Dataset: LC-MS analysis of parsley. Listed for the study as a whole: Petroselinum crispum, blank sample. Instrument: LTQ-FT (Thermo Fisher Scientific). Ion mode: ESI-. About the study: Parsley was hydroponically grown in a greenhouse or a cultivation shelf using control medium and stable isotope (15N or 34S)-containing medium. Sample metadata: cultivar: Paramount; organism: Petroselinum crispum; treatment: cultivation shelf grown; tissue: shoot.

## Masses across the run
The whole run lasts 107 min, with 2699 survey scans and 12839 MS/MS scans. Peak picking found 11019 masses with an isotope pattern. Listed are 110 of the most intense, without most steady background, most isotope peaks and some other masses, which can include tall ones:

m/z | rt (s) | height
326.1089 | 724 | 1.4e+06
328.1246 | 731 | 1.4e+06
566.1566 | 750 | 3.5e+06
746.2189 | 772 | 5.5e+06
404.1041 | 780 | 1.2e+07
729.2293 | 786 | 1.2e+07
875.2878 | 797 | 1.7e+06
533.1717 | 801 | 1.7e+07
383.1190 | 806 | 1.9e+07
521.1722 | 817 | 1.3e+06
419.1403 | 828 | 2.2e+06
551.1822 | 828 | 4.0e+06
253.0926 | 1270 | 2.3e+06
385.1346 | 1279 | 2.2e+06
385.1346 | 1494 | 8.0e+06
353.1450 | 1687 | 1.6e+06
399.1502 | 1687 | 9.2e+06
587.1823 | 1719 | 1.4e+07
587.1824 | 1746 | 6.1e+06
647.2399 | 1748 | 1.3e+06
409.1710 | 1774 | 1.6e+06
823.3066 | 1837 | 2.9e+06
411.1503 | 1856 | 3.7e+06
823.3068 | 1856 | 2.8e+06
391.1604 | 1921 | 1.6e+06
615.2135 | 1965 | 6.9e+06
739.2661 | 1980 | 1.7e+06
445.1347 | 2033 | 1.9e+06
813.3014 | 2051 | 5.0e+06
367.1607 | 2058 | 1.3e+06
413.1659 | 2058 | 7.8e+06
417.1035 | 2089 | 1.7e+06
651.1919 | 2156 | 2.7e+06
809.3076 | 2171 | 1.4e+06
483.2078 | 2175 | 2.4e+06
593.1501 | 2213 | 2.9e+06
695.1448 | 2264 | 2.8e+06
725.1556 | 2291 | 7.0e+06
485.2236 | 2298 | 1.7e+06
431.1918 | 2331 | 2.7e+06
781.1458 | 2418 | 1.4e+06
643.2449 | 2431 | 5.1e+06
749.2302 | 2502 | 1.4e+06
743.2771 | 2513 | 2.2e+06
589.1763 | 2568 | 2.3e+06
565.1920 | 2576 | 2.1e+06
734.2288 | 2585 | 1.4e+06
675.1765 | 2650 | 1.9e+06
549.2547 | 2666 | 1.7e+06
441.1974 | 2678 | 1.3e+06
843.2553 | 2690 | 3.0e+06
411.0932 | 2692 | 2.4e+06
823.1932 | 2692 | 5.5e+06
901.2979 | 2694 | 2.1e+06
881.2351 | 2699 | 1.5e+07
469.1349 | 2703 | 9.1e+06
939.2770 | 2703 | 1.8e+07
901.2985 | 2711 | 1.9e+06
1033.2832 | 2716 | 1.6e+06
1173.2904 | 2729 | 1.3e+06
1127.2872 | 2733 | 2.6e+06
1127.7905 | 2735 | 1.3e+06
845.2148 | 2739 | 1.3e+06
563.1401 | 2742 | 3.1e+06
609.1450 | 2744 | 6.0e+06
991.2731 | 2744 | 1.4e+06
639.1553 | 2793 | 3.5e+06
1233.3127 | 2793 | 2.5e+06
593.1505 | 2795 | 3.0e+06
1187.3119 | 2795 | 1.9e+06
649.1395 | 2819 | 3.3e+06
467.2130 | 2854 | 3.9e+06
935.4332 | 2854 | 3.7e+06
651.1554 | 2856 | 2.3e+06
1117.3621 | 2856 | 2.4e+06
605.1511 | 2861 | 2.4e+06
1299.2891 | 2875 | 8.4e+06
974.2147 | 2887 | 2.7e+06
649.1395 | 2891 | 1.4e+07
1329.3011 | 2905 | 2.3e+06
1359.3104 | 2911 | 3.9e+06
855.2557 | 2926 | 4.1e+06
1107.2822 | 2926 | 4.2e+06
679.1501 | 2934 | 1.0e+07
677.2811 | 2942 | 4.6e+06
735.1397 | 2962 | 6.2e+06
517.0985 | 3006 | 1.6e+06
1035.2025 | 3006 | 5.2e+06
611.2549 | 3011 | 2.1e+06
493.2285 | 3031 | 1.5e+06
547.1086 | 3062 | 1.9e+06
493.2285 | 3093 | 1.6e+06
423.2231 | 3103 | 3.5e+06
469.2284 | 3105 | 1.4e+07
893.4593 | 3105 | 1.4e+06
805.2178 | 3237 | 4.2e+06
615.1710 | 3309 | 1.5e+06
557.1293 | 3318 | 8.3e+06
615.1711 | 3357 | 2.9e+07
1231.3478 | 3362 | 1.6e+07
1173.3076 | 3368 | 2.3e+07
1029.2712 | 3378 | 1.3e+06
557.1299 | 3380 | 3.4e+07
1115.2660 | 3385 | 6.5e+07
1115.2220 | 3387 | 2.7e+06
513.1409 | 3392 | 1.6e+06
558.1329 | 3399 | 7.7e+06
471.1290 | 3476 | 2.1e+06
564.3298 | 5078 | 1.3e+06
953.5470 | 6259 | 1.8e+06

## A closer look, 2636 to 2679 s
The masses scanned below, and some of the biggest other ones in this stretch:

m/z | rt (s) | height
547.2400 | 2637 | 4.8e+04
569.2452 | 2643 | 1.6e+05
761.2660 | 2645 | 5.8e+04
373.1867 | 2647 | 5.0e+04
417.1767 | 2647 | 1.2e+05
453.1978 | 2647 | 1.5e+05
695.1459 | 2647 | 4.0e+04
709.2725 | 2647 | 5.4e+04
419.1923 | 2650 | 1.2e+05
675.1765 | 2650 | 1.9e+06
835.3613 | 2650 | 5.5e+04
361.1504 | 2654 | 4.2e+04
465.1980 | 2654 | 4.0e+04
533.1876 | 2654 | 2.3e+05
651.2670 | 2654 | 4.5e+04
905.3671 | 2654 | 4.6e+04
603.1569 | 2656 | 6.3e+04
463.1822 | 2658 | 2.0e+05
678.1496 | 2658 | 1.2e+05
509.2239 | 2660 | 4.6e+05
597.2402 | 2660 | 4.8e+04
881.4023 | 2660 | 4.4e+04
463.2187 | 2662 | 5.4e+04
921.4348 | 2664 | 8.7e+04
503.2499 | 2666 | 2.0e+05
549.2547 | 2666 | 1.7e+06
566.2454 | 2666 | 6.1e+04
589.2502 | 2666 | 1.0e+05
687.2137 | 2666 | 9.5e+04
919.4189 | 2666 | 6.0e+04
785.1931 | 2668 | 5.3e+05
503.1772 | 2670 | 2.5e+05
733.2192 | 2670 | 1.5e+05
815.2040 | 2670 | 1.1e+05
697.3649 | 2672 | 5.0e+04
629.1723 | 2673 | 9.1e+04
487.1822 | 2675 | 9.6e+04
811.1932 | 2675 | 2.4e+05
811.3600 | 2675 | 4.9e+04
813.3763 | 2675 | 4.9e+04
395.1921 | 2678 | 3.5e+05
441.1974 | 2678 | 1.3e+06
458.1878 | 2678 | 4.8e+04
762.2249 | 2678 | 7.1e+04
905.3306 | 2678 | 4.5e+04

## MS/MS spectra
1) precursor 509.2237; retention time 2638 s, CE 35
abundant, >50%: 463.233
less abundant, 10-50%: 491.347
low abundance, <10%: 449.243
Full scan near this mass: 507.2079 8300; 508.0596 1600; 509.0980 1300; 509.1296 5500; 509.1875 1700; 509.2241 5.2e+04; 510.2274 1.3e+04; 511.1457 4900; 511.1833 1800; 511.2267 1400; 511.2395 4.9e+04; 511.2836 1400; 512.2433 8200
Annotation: Ion formula C22H37O13-; adduct and structure open. This scan alone may not settle the call. Some main peaks are unassigned, so the spectrum may be mixed.

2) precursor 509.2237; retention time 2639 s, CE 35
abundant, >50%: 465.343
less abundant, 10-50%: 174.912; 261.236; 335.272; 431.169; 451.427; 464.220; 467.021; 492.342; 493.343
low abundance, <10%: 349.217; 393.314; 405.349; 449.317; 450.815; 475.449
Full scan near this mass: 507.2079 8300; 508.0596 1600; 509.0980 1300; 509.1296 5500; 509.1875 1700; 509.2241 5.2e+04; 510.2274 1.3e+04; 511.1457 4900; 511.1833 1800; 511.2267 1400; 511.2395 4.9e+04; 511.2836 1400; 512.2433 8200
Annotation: Ion formula C22H37O13-; adduct and structure open. This scan alone may not settle the call. Some main peaks are unassigned, so the spectrum may be mixed.

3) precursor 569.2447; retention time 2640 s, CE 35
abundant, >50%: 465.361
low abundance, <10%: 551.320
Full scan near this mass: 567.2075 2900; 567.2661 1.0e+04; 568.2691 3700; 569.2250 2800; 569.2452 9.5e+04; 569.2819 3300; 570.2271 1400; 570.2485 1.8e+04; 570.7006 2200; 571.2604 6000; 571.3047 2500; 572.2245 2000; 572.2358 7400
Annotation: Best ion formula, uncertain: C24H41O15-. Another ion of the same compound would help confirm this. Some main peaks are unassigned, so the spectrum may be mixed.

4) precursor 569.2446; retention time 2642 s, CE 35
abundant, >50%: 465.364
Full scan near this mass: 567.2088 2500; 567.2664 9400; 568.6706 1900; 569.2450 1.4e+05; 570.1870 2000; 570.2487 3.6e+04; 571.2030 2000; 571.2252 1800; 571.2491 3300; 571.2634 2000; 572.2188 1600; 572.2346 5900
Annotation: Best ion formula, uncertain: C24H41O15-. Another ion of the same compound would help confirm this. Some main peaks are unassigned, so the spectrum may be mixed.

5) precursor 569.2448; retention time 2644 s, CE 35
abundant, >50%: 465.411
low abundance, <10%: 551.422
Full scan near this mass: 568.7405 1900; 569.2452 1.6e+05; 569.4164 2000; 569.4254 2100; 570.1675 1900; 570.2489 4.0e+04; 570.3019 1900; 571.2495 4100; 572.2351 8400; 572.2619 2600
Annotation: Best ion formula, uncertain: C24H41O15-. Another ion of the same compound would help confirm this. Some main peaks are unassigned, so the spectrum may be mixed.

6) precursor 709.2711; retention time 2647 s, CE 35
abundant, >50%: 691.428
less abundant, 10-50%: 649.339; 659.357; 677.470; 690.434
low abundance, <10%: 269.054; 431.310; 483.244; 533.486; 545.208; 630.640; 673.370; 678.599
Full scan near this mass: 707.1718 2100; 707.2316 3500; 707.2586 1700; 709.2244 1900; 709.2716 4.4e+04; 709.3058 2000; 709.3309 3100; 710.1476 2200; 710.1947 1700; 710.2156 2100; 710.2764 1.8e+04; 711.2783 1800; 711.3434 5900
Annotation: Best ion formula, uncertain: C34H45O16-. Some main peaks are unassigned, so the spectrum may be mixed.

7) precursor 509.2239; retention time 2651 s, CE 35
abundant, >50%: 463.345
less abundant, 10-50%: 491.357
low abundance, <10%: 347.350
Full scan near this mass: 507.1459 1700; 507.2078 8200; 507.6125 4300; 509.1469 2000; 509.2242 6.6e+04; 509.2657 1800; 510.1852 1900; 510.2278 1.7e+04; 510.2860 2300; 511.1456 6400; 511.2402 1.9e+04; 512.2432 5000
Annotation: Ion formula C22H37O13-; adduct and structure open. This scan alone may not settle the call. Some main peaks are unassigned, so the spectrum may be mixed.

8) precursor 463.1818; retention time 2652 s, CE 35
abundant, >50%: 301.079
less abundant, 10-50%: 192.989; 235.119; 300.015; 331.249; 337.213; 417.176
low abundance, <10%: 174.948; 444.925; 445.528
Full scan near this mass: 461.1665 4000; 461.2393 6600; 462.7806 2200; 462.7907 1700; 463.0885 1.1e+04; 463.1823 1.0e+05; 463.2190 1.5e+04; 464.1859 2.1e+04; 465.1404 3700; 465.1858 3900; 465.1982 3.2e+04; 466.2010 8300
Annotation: Best ion formula, uncertain: C20H31O12-.

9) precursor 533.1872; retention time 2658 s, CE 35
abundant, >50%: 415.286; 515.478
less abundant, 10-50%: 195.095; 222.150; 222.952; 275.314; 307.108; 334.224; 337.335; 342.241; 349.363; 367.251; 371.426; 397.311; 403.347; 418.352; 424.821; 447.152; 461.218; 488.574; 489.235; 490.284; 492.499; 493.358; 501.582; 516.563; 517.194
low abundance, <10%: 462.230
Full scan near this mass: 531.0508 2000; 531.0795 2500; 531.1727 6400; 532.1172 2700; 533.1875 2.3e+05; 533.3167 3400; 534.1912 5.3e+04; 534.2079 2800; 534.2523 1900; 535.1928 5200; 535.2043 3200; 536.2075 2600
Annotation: Best ion formula, uncertain: C23H33O14-. Some main peaks are unassigned, so the spectrum may be mixed.

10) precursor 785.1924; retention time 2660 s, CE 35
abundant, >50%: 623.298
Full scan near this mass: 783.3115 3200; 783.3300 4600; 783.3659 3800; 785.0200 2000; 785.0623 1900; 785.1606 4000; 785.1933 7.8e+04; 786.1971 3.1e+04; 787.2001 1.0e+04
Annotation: Ion formula C37H37O19-; adduct and structure open. This scan alone may not settle the call. Some main peaks are unassigned, so the spectrum may be mixed.

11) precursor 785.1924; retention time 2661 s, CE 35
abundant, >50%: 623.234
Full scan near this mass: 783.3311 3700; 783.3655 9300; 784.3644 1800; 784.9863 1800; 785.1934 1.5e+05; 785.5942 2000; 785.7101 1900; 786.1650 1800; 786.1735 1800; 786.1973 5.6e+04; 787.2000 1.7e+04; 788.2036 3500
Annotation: Ion formula C37H37O19-; adduct and structure open. This scan alone may not settle the call. Some main peaks are unassigned, so the spectrum may be mixed.

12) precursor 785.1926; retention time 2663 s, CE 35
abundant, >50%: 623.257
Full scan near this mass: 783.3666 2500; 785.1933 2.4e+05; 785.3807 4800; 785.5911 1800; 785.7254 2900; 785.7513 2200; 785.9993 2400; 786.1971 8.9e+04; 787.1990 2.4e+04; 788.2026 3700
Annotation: Ion formula C37H37O19-; adduct and structure open. This scan alone may not settle the call. Some main peaks are unassigned, so the spectrum may be mixed.

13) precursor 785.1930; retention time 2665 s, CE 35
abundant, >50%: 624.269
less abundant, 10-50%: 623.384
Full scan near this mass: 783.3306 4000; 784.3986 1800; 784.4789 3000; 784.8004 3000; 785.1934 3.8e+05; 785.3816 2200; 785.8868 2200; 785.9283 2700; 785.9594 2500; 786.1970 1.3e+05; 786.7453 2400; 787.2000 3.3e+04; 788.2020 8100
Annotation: Ion formula C37H37O19-; adduct and structure open. This scan alone may not settle the call. Some main peaks are unassigned, so the spectrum may be mixed.

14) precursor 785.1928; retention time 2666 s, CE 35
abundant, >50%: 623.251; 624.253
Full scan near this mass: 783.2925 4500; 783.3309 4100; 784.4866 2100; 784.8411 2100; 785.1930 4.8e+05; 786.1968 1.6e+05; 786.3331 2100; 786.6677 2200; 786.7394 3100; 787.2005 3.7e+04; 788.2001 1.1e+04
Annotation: Ion formula C37H37O19-; adduct and structure open. This scan alone may not settle the call. Some main peaks are unassigned, so the spectrum may be mixed.

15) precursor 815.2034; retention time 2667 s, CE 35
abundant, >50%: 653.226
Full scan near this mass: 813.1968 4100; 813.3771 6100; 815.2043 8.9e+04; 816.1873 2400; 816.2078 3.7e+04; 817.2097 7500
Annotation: Best ion formula, uncertain: C38H39O20-. This scan alone may not settle the call. (p = 0.88).
Structure candidates, most likely first:
- CC1OC(OC2C(Oc3c(-c4ccc(O)c(O)c4)oc4cc(O)cc(O)c4c3=O)OC(COC(=O)C=Cc3ccc(O)cc3)C(O)C2O)C(O)C(O)C1O as [M+CH3COO]- (0.07)
- CC1OC(Oc2c(-c3ccc(O)c(O)c3)oc3cc(O)cc(O)c3c2=O)C(O)C(O)C1OC1OC(COC(=O)C=Cc2ccc(O)cc2)C(O)C(O)C1O as [M+CH3COO]- (0.06)
- 2''-O-(6-feruloylglucosyl)isovitexin, COc1cc(C=CC(=O)OCC2OC(OC3C(c4c(O)cc5oc(-c6ccc(O)cc6)cc(=O)c5c4O)OC(CO)C(O)C3O)C(O)C(O)C2O)ccc1O as [M+HCOO]- (0.04)
- COc1cc(C=CC(=O)OCC2OC(OC3C(Oc4c(-c5ccc(O)cc5)oc5cc(O)cc(O)c5c4=O)OC(CO)C(O)C3O)C(O)C(O)C2O)cc(OC)c1O as [M-H]- (0.04)
- COc1cc(-c2oc3cc(O)cc(O)c3c(=O)c2OC2OC(C)C(O)C(O)C2OC2OC(COC(=O)C=Cc3ccc(O)cc3)C(O)C(O)C2O)ccc1O as [M+HCOO]- (0.03)
- something else (0.76)
Assigned peaks:
- 653.226 = C34H37O13-

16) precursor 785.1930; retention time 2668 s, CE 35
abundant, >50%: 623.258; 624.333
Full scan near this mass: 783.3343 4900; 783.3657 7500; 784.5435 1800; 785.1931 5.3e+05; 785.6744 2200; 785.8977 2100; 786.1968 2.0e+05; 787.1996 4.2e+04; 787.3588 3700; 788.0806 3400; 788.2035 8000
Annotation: Ion formula C37H37O19-; adduct and structure open. This scan alone may not settle the call. Some main peaks are unassigned, so the spectrum may be mixed.

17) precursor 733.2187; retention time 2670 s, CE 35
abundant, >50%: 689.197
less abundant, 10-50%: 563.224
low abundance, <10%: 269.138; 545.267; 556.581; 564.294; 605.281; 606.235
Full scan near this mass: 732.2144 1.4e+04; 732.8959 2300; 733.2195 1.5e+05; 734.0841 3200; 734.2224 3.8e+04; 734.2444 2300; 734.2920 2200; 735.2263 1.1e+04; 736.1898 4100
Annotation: Formula: undetermined. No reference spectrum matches.

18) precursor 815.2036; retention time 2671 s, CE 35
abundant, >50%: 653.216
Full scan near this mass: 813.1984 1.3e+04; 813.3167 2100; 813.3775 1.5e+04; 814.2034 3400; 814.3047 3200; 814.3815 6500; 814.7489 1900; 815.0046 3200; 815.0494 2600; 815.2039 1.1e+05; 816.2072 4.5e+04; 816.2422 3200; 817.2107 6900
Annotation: Best ion formula, uncertain: C38H39O20-. This scan alone may not settle the call. Some main peaks are unassigned, so the spectrum may be mixed.

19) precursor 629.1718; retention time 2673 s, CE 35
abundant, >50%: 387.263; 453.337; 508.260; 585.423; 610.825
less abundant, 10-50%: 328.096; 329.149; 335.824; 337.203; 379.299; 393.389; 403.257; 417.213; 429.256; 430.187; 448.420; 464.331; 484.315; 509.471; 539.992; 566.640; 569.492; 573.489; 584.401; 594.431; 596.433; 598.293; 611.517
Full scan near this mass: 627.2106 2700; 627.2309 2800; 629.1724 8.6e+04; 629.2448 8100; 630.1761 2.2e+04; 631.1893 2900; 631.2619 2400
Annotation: Best ion formula, uncertain: C27H33O17-. Some main peaks are unassigned, so the spectrum may be mixed.

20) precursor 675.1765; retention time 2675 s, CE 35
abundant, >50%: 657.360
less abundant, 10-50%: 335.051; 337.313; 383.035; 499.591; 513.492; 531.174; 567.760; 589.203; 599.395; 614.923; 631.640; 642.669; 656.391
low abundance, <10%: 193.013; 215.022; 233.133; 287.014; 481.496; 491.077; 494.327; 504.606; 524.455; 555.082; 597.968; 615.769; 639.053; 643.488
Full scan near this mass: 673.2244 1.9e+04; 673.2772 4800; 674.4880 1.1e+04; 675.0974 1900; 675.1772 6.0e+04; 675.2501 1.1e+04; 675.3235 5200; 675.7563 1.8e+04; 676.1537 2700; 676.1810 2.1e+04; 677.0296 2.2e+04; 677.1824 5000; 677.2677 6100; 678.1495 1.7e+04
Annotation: Best ion formula, uncertain: C28H35O19-. Another ion of the same compound would help confirm this. Some main peaks are unassigned, so the spectrum may be mixed.

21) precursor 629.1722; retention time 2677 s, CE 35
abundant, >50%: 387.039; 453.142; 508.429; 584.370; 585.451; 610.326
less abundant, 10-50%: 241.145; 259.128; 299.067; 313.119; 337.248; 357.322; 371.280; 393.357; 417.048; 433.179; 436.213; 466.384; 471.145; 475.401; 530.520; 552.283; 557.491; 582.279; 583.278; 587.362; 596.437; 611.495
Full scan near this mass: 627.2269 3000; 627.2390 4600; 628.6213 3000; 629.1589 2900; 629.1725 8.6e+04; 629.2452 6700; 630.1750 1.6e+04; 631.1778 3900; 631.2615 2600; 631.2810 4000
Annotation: Best ion formula, uncertain: C27H33O17-. This scan alone may not settle the call. Some main peaks are unassigned, so the spectrum may be mixed.

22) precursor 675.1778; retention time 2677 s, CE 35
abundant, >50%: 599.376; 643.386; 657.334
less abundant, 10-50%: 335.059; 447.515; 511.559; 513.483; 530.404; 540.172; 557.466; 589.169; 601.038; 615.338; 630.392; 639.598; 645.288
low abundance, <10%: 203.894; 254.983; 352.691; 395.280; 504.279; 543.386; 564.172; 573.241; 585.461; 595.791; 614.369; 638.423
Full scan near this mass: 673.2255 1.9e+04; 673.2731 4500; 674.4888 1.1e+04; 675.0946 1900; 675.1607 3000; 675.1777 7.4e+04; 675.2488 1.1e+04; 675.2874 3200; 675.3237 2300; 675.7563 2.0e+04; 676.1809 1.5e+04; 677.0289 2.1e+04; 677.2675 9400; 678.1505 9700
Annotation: Best ion formula, uncertain: C28H35O19-. Another ion of the same compound would help confirm this. Some main peaks are unassigned, so the spectrum may be mixed.

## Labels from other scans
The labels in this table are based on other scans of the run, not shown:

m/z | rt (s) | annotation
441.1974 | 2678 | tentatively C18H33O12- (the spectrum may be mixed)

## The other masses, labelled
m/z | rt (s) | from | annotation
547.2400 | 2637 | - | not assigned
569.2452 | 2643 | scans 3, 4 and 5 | tentatively C24H41O15- (the spectrum may be mixed)
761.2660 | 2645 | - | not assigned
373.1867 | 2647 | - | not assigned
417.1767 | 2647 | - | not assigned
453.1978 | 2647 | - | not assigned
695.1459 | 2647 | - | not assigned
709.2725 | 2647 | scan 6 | tentatively C34H45O16- (the spectrum may be mixed)
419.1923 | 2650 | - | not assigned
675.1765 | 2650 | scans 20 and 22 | tentatively C28H35O19- (the spectrum may be mixed)
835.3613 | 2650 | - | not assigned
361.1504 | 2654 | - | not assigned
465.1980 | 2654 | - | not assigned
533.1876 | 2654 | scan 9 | tentatively C23H33O14- (the spectrum may be mixed)
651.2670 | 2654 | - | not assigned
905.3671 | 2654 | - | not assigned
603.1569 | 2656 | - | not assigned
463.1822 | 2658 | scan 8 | tentatively C20H31O12-
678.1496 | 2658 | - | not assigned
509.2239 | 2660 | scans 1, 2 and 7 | probably C22H37O13- (the spectrum may be mixed)
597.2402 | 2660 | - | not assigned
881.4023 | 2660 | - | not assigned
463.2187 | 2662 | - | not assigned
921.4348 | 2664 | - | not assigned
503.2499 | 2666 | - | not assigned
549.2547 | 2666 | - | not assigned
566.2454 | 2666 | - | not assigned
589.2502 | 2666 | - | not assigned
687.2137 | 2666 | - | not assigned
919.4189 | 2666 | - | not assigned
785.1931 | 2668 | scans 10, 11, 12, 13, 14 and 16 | probably C37H37O19- (the spectrum may be mixed)
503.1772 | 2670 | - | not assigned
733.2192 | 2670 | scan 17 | not assigned
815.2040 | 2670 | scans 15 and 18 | tentatively C38H39O20-
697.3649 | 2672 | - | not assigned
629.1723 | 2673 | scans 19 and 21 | tentatively C27H33O17- (the spectrum may be mixed)
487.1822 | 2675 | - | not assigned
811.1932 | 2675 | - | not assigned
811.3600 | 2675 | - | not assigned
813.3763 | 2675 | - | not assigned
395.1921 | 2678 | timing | probably [M-H]- of the molecule that gives 441.1974 (tentatively C17H32O10)
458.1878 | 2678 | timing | probably [M+NO3]- of the molecule that gives 441.1974 (tentatively C17H32O10)
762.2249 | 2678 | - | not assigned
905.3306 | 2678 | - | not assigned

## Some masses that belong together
- At 2678 s, 3 masses probably come from one molecule, C17H32O10: 441.1974 [M+HCOO]-, 395.1921 [M-H]- and 458.1878 [M+NO3]-.